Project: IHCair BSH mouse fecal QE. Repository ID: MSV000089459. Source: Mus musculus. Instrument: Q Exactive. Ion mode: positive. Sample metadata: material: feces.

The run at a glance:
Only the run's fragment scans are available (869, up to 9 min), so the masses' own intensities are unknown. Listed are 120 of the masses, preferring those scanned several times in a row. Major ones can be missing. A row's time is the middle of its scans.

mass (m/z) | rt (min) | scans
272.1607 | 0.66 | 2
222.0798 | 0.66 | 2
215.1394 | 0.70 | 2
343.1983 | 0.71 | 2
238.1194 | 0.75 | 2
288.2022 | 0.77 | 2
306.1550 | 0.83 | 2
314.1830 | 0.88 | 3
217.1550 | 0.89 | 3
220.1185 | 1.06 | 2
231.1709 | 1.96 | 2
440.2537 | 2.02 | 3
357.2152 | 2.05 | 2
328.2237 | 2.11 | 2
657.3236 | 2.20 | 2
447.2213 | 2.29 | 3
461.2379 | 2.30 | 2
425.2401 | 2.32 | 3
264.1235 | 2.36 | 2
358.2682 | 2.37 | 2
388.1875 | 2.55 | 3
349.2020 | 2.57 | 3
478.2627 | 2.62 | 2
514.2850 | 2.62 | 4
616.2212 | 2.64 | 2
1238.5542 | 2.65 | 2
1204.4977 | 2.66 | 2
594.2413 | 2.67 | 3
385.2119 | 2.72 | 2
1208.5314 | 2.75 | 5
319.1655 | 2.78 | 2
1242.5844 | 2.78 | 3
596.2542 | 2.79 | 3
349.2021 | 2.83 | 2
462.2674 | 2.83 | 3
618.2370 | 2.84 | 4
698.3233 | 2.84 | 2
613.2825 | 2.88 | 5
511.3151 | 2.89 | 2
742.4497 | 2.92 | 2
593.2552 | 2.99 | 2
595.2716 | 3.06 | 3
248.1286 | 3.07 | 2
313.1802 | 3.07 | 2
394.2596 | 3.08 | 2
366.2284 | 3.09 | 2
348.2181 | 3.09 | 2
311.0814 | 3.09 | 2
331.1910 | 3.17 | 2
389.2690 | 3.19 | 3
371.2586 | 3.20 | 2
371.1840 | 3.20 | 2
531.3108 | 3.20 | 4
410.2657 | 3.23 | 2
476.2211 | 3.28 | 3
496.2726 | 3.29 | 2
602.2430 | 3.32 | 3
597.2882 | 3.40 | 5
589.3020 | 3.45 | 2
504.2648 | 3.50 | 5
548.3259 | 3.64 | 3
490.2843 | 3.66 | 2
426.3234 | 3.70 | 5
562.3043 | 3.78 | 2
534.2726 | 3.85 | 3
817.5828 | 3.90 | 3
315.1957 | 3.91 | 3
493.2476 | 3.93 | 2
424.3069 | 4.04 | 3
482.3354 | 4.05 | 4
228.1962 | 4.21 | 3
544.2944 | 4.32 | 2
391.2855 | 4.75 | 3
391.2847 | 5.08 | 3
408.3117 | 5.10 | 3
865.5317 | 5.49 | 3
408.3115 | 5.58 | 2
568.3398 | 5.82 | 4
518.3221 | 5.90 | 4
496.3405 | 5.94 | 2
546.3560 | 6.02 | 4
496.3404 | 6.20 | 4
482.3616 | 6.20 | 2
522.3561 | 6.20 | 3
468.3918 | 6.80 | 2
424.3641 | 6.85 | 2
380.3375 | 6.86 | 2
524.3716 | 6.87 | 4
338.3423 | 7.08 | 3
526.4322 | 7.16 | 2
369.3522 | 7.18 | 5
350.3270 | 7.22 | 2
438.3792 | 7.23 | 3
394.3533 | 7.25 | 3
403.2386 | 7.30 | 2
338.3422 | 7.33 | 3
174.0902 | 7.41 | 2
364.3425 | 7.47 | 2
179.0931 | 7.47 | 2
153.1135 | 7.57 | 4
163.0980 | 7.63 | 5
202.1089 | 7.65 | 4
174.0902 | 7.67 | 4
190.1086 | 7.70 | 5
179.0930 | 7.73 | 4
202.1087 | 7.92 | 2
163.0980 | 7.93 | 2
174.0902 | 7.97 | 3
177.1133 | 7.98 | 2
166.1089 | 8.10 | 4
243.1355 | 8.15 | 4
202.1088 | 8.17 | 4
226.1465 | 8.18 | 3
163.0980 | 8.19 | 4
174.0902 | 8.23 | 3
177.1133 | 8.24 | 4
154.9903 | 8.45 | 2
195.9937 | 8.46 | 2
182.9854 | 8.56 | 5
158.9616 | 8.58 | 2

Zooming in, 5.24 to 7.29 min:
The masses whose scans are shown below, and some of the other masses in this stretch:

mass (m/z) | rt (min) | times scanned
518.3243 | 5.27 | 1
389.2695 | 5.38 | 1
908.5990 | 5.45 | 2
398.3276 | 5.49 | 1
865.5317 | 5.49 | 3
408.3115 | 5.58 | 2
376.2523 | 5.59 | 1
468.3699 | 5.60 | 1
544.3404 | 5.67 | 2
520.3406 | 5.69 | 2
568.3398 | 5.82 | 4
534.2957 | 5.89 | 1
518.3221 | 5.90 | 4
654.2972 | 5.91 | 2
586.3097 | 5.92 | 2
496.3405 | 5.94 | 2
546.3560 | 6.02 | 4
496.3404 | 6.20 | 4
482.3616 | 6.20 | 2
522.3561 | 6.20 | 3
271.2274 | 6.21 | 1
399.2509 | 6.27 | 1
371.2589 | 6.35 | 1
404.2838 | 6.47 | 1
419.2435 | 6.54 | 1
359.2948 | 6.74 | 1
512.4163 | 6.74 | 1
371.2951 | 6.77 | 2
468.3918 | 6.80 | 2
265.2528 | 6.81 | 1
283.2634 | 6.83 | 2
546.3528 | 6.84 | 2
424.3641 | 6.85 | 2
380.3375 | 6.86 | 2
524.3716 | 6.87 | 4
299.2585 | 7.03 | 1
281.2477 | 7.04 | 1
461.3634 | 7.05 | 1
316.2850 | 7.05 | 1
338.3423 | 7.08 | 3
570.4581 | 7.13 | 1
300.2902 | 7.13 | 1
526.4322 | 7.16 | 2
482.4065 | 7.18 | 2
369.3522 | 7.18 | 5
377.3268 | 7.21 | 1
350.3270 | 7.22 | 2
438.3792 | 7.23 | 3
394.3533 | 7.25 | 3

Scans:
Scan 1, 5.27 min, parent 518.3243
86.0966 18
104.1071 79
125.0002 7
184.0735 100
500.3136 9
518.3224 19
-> [M+H]+ of LPC 18:3, C26H48NO7P (rule-based lipid annotation).
Peak assignments:
- 86.0966 C5H12N+
- 104.1071 C5H14NO+
- 125.0002 C2H6O4P+
- 184.0735 C5H15NO4P+
- 500.3136 C26H47NO6P+
- 518.3224 precursor

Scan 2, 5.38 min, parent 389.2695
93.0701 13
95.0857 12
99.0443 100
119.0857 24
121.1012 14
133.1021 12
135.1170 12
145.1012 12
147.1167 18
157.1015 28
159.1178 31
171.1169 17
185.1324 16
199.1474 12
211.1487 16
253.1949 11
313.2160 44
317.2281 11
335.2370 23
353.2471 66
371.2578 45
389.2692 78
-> Ion formula C24H37O4+; adduct and structure open. Likely class: Steroids and steroid derivatives.
Chance of each structure for C24H36O4 [M+H]+:
- 3,6-Diketocholanic acid, CC(CCC(=O)O)C1CCC2C3CC(=O)C4CC(=O)CCC4(C)C3CCC12C: 0.24
- CC1(C2CCC3C4CCC5(O)CC(=O)CCC5(C)C4CCC32C)CCC(=O)O1: 0.07
- other: 0.69
Peak assignments:
- 93.0701 C7H9+
- 95.0857 C7H11+
- 99.0443 C5H7O2+
- 119.0857 C9H11+
- 121.1012 C9H13+
- 133.1021 C10H13+
- 135.1170 C10H15+
- 145.1012 C11H13+
- 147.1167 C11H15+
- 157.1015 C12H13+
- 159.1178 C12H15+
- 171.1169 C13H15+
- 185.1324 C14H17+
- 199.1474 C15H19+
- 211.1487 C16H19+
- 253.1949 C19H25+
- 313.2160 C21H29O2+
- 335.2370 C24H31O+
- 353.2471 C24H33O2+
- 371.2578 C24H35O3+
- 389.2692 precursor

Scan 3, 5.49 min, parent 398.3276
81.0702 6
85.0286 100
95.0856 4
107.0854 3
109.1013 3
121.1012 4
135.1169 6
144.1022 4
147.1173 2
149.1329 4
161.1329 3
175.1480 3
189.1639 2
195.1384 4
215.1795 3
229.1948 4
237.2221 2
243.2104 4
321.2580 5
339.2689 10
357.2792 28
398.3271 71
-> Ion C23H44NO4+, likely [M]+ of C23H44NO4; structure open. Likely class: Fatty Acyls.
Peak assignments:
- 81.0702 C6H9+
- 85.0286 C4H5O2+
- 95.0856 C7H11+
- 135.1169 C10H15+
- 144.1022 C7H14NO2+
- 149.1329 C11H17+
- 398.3271 precursor

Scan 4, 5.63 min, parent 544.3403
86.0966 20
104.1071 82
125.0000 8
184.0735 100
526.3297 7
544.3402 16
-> lysophosphatidylcholine; LPC 20:4; C28H50NO7P; [M+H]+. The chain is known only by its carbons and double bonds.
Peak assignments:
- 86.0966 C5H12N+
- 104.1071 C5H14NO+
- 125.0000 C2H6O4P+
- 184.0735 C5H15NO4P+
- 526.3297 C28H49NO6P+
- 544.3402 precursor

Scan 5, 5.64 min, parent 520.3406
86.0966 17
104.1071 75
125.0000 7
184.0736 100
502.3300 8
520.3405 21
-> Level 3: LPC 18:2 | C26H50NO7P | [M+H]+.
Peak assignments:
- 86.0966 C5H12N+
- 104.1071 C5H14NO+
- 125.0000 C2H6O4P+
- 184.0736 C5H15NO4P+
- 502.3300 C26H49NO6P+
- 520.3405 precursor

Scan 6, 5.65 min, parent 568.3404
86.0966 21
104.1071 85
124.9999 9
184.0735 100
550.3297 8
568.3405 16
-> Level 3: LPC 22:6 | C30H50NO7P | [M+H]+. Double-bond position and branching are not determined.
Peak assignments:
- 86.0966 C5H12N+
- 104.1071 C5H14NO+
- 124.9999 C2H6O4P+
- 184.0735 C5H15NO4P+
- 550.3297 C30H49NO6P+
- 568.3405 precursor

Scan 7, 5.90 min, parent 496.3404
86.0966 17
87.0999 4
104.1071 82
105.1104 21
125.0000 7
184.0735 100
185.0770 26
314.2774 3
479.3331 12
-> [M+H]+ of LPC 16:0, C24H50NO7P (rule-based lipid annotation). Branching and the place of the chain on the backbone are not determined.
Peak assignments:
- 86.0966 C5H12N+
- 104.1071 C5H14NO+
- 125.0000 C2H6O4P+
- 184.0735 C5H15NO4P+

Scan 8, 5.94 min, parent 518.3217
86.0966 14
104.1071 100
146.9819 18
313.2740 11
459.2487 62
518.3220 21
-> Elutes with scan 7, and the two masses fit one molecule, C24H50NO7P, as [M+H]+ there and [M+Na]+ here. C24H50NO7P, seen as [M+Na]+: LPC 16:0. Branching and the place of the chain on the backbone are not determined. Belongs to lysophosphatidylcholine.
Peak assignments:
- 86.0966 C5H12N+
- 104.1071 C5H14NO+
- 146.9819 C2H5NaO4P+
- 313.2740 C19H37O3+
- 459.2487 C21H41NaO7P+
- 518.3220 precursor

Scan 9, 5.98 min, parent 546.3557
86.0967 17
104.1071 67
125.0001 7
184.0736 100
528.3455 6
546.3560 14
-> [M+H]+ of LPC 20:3, C28H52NO7P (rule-based lipid annotation).
Peak assignments:
- 86.0967 C5H12N+
- 104.1071 C5H14NO+
- 125.0001 C2H6O4P+
- 184.0736 C5H15NO4P+
- 528.3455 C28H51NO6P+
- 546.3560 precursor

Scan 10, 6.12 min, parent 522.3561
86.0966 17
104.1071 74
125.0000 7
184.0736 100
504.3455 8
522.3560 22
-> lysophosphatidylcholine; LPC 18:1; C26H52NO7P; [M+H]+.
Peak assignments:
- 86.0966 C5H12N+
- 104.1071 C5H14NO+
- 125.0000 C2H6O4P+
- 184.0736 C5H15NO4P+
- 504.3455 C26H51NO6P+
- 522.3560 precursor

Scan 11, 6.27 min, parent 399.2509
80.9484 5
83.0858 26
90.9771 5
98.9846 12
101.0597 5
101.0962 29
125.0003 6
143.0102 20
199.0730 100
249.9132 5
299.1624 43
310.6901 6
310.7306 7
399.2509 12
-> Formula C18H39O7P, ion [M+H]+. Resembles Tri(butoxyethyl)phosphate (CCCCOCCOP(=O)(OCCOCCCC)OCCOCCCC) but not peak for peak; possibly an isomer. Class: Organic acids and derivatives > Organic phosphoric acids and derivatives.
Peak assignments:
- 83.0858 C6H11+
- 98.9846 H4O4P+
- 101.0962 C6H13O+
- 125.0003 C2H6O4P+
- 143.0102 C2H8O5P+
- 199.0730 C6H16O5P+
- 299.1624 C12H28O6P+
- 399.2509 precursor

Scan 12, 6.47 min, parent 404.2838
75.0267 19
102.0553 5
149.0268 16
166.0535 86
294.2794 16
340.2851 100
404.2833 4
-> Ion C21H42NO4S+, likely [M+H]+ of C21H41NO4S; structure open. Likely class: Carboxylic acids and derivatives.
Chance of each structure for C21H41NO4S [M+H]+:
- 2-(hexadecanoylamino)-4-methylsulfinylbutanoic acid, CCCCCCCCCCCCCCCC(=O)NC(CCS(C)=O)C(=O)O (in silico): 0.14
- other: 0.86
Peak assignments:
- 75.0267 C3H7S+
- 102.0553 C4H8NO2+
- 149.0268 C5H9O3S+
- 166.0535 C5H12NO3S+
- 294.2794 C19H36NO+
- 340.2851 C20H38NO3+
- 404.2833 precursor

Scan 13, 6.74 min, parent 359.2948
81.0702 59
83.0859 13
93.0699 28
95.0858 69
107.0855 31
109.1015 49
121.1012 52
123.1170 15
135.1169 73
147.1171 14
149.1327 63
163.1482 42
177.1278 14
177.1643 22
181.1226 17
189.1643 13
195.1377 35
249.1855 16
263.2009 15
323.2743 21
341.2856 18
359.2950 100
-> C24H40O3, seen as [M+H-H2O]+. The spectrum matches Lithocholic acid, C1CC2C(CCC3CC(O)CCC32C)C2CCC(C(C)CCC(=O)O)C12C (MSI level 2). Class: Lipids and lipid-like molecules / Steroids and steroid derivatives.
Peak assignments:
- 81.0702 C6H9+
- 83.0859 C6H11+
- 93.0699 C7H9+
- 95.0858 C7H11+
- 107.0855 C8H11+
- 109.1015 C8H13+
- 121.1012 C9H13+
- 123.1170 C9H15+
- 135.1169 C10H15+
- 147.1171 C11H15+
- 149.1327 C11H17+
- 163.1482 C12H19+
- 177.1278 C12H17O+
- 177.1643 C13H21+
- 181.1226 C11H17O2+
- 189.1643 C14H21+
- 195.1377 C12H19O2+
- 249.1855 C16H25O2+
- 263.2009 C17H27O2+
- 323.2743 C24H35+
- 341.2856 C24H37O+
- 359.2950 precursor

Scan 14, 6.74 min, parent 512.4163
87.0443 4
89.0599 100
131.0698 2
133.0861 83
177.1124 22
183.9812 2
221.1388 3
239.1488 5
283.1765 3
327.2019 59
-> Ion C26H58NO8+, likely [M+NH4]+ of C26H54O8; structure open. Likely class: Organooxygen compounds.
Peak assignments:
- 87.0443 C4H7O2+
- 89.0599 C4H9O2+
- 133.0861 C6H13O3+
- 177.1124 C8H17O4+
- 239.1488 C10H23O6+
- 327.2019 C14H31O8+

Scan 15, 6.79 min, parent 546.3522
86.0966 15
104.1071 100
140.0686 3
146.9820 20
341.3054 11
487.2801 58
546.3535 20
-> Lipid LPC 18:0 (C26H54NO7P, [M+Na]+), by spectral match. Class: lysophosphatidylcholine.
Peak assignments:
- 86.0966 C5H12N+
- 104.1071 C5H14NO+
- 146.9820 C2H5NaO4P+
- 341.3054 C21H41O3+
- 487.2801 C23H45NaO7P+
- 546.3535 precursor

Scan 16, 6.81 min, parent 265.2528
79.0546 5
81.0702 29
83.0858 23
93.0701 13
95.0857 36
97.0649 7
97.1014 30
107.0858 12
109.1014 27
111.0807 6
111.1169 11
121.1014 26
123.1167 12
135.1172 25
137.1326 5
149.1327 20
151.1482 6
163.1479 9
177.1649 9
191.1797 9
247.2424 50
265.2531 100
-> Ion formula C18H33O+; adduct and structure open. Likely class: Fatty Acyls.
Peak assignments:
- 79.0546 C6H7+
- 81.0702 C6H9+
- 83.0858 C6H11+
- 93.0701 C7H9+
- 95.0857 C7H11+
- 97.0649 C6H9O+
- 97.1014 C7H13+
- 107.0858 C8H11+
- 109.1014 C8H13+
- 111.0807 C7H11O+
- 111.1169 C8H15+
- 121.1014 C9H13+
- 123.1167 C9H15+
- 135.1172 C10H15+
- 137.1326 C10H17+
- 149.1327 C11H17+
- 151.1482 C11H19+
- 163.1479 C12H19+
- 177.1649 C13H21+
- 191.1797 C14H23+
- 247.2424 C18H31+
- 265.2531 precursor

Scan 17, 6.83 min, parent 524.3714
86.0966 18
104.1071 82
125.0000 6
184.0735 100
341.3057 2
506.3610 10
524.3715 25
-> Elutes with scan 15, and the two masses fit one molecule, C26H54NO7P, as [M+Na]+ there and [M+H]+ here. LPC 18:0, C26H54NO7P, [M+H]+; lysophosphatidylcholine by its class-specific fragments.
Peak assignments:
- 86.0966 C5H12N+
- 104.1071 C5H14NO+
- 125.0000 C2H6O4P+
- 184.0735 C5H15NO4P+
- 506.3610 C26H53NO6P+
- 524.3715 precursor

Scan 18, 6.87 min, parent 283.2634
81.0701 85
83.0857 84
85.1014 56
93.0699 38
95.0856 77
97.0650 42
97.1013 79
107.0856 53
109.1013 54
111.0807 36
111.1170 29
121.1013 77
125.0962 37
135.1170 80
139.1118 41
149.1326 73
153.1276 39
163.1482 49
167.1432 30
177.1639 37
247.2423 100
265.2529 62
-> Ion formula C18H35O2+; adduct and structure open.
Peak assignments:
- 81.0701 C6H9+
- 83.0857 C6H11+
- 85.1014 C6H13+
- 93.0699 C7H9+
- 95.0856 C7H11+
- 97.0650 C6H9O+
- 97.1013 C7H13+
- 107.0856 C8H11+
- 109.1013 C8H13+
- 111.0807 C7H11O+
- 111.1170 C8H15+
- 121.1013 C9H13+
- 125.0962 C8H13O+
- 135.1170 C10H15+
- 139.1118 C9H15O+
- 149.1326 C11H17+
- 153.1276 C10H17O+
- 167.1432 C11H19O+
- 247.2423 C18H31+
- 265.2529 C18H33O+

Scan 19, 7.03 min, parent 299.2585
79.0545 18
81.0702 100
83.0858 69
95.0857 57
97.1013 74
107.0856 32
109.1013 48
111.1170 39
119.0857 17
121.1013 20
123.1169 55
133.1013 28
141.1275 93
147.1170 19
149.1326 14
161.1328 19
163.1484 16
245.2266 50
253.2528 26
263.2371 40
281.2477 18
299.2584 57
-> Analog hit: FA 18:2 | [M+H]+ | delta +18.0106 | +H2O. That gives C18H35O3+. Most simply water added: a hydrated form, or a less dehydrated ion of the same compound, position undetermined. The scaffold is a hypothesis.
Peak assignments:
- 81.0702 C6H9+
- 83.0858 C6H11+
- 95.0857 C7H11+
- 97.1013 C7H13+
- 107.0856 C8H11+
- 109.1013 C8H13+
- 111.1170 C8H15+
- 119.0857 C9H11+
- 121.1013 C9H13+
- 123.1169 C9H15+
- 133.1013 C10H13+
- 141.1275 C9H17O+
- 147.1170 C11H15+
- 149.1326 C11H17+
- 161.1328 C12H17+
- 163.1484 C12H19+
- 245.2266 C18H29+
- 263.2371 C18H31O+
- 281.2477 C18H33O2+
- 299.2584 precursor

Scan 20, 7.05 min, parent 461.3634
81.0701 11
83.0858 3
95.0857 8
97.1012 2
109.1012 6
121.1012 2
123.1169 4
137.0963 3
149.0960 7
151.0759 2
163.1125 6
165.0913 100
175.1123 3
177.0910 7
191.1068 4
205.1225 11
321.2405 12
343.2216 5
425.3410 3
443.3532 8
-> Ion formula C29H49O4+; adduct and structure open. Likely class: Prenol lipids.
Peak assignments:
- 81.0701 C6H9+
- 95.0857 C7H11+
- 109.1012 C8H13+
- 123.1169 C9H15+
- 149.0960 C10H13O+
- 163.1125 C11H15O+
- 165.0913 C10H13O2+
- 177.0910 C11H13O2+
- 205.1225 C13H17O2+
- 443.3532 C29H47O3+

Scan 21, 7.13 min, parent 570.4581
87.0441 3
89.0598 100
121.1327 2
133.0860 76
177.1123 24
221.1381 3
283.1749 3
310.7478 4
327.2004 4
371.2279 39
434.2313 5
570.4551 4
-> Ion C29H64NO9+, likely [M+NH4]+ of C29H60O9; structure open. Likely class: Organooxygen compounds.
Chance of each structure for C29H60O9 [M+NH4]+:
- CCCCCCCCCCCC(C)OCCOCCOCCOCCOCCOCCOCCOCCO: 0.26
- CCCCCCCCCCCCCOCCOCCOCCOCCOCCOCCOCCOCCO: 0.14
- CCCCCCCCCCC(CC)OCCOCCOCCOCCOCCOCCOCCOCCO (in silico): 0.04
- CCCCCCC(CCCCCC)OCCOCCOCCOCCOCCOCCOCCOCCO (in silico): 0.03
- other: 0.53
Peak assignments:
- 89.0598 C4H9O2+
- 133.0860 C6H13O3+
- 177.1123 C8H17O4+
- 371.2279 C16H35O9+
- 570.4551 precursor

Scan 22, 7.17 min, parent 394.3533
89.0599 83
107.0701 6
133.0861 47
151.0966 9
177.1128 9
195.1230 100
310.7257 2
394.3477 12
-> Ion C21H48NO5+, likely [M+NH4]+ of C21H44O5; structure open. Likely class: Organooxygen compounds.
Chance of each structure for C21H44O5 [M+NH4]+:
- 2-[2-[2-(2-tridecoxyethoxy)ethoxy]ethoxy]ethanol, CCCCCCCCCCCCCOCCOCCOCCOCCO: 0.13
- 2-[2-[2-(2-tridecan-7-yloxyethoxy)ethoxy]ethoxy]ethanol, CCCCCCC(CCCCCC)OCCOCCOCCOCCO: 0.06
- CCCCCCCCCCCC(C)OCCOCCOCCOCCO (in silico): 0.04
- other: 0.77
Peak assignments:
- 107.0701 C4H11O3+
- 151.0966 C6H15O4+
- 195.1230 C8H19O5+

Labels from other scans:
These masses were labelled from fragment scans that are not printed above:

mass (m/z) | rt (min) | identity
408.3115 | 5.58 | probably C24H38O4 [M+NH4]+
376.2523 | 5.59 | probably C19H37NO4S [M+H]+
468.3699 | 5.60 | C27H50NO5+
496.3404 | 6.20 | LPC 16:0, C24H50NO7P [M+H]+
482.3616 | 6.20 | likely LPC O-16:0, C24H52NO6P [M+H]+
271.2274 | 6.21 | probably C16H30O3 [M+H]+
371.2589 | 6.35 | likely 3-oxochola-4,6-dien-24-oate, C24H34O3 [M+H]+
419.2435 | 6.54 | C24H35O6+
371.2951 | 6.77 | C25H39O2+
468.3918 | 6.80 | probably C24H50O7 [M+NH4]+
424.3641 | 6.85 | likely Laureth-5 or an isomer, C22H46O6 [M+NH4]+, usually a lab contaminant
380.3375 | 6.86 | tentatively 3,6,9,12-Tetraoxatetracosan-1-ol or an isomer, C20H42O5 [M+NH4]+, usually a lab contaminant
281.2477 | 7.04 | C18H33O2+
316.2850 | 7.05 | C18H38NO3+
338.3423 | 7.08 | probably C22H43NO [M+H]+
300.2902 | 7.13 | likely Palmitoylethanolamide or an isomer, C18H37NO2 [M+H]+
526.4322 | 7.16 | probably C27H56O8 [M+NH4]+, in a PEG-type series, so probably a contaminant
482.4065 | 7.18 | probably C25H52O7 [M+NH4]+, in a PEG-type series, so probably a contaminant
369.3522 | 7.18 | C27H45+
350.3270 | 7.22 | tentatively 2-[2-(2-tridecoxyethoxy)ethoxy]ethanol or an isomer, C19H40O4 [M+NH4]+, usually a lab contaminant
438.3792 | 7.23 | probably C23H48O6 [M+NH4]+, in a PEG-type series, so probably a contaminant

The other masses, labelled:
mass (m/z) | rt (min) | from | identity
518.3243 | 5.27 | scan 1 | LPC 18:3, C26H48NO7P [M+H]+
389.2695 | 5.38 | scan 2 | C24H37O4+
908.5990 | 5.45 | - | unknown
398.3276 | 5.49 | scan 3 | probably C23H44NO4 [M]+
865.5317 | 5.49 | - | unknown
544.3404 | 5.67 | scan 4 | LPC 20:4, C28H50NO7P [M+H]+
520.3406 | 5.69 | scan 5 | LPC 18:2, C26H50NO7P [M+H]+
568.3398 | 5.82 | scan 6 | LPC 22:6, C30H50NO7P [M+H]+
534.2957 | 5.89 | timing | probably [M+K]+ of the molecule that gives 496.3405 (LPC 16:0)
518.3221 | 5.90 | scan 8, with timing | probably [M+Na]+ of the molecule that gives 496.3405 (LPC 16:0)
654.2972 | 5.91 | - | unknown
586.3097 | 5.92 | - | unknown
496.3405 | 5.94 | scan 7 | LPC 16:0, C24H50NO7P [M+H]+
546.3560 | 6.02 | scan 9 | LPC 20:3, C28H52NO7P [M+H]+
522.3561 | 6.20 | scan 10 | LPC 18:1, C26H52NO7P [M+H]+
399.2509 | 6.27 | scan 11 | tentatively Tri(butoxyethyl)phosphate or an isomer, C18H39O7P [M+H]+, usually a lab contaminant
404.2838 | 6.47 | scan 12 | probably C21H41NO4S [M+H]+
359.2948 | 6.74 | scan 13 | putatively Lithocholic acid, C24H40O3 [M+H-H2O]+
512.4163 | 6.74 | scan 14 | probably C26H54O8 [M+NH4]+
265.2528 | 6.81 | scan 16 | C18H33O+
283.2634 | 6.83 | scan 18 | C18H35O2+
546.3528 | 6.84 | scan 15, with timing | probably [M+Na]+ of the molecule that gives 524.3716 (LPC 18:0)
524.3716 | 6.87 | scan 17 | LPC 18:0, C26H54NO7P [M+H]+
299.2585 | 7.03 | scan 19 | C18H35O3+
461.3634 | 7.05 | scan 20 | C29H49O4+
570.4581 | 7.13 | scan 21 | probably C29H60O9 [M+NH4]+, in a PEG-type series, so probably a contaminant
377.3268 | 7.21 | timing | probably [M+H]+ of the molecule that gives 394.3533 (C21H44O5), in a PEG-type series, so probably a contaminant
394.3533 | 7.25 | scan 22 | probably C21H44O5 [M+NH4]+, in a PEG-type series, so probably a contaminant

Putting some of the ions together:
- At 5.94 min, 3 masses probably come from one molecule, LPC 16:0 (C24H50NO7P): 496.3405 [M+H]+, 518.3221 [M+Na]+ and 534.2957 [M+K]+.
- At 6.87 min, 2 masses probably come from one molecule, LPC 18:0 (C26H54NO7P): 524.3716 [M+H]+ and 546.3528 [M+Na]+.
- At 7.25 min, 2 masses probably come from one molecule, C21H44O5, in a PEG-type series, so probably a contaminant: 394.3533 [M+NH4]+ and 377.3268 [M+H]+.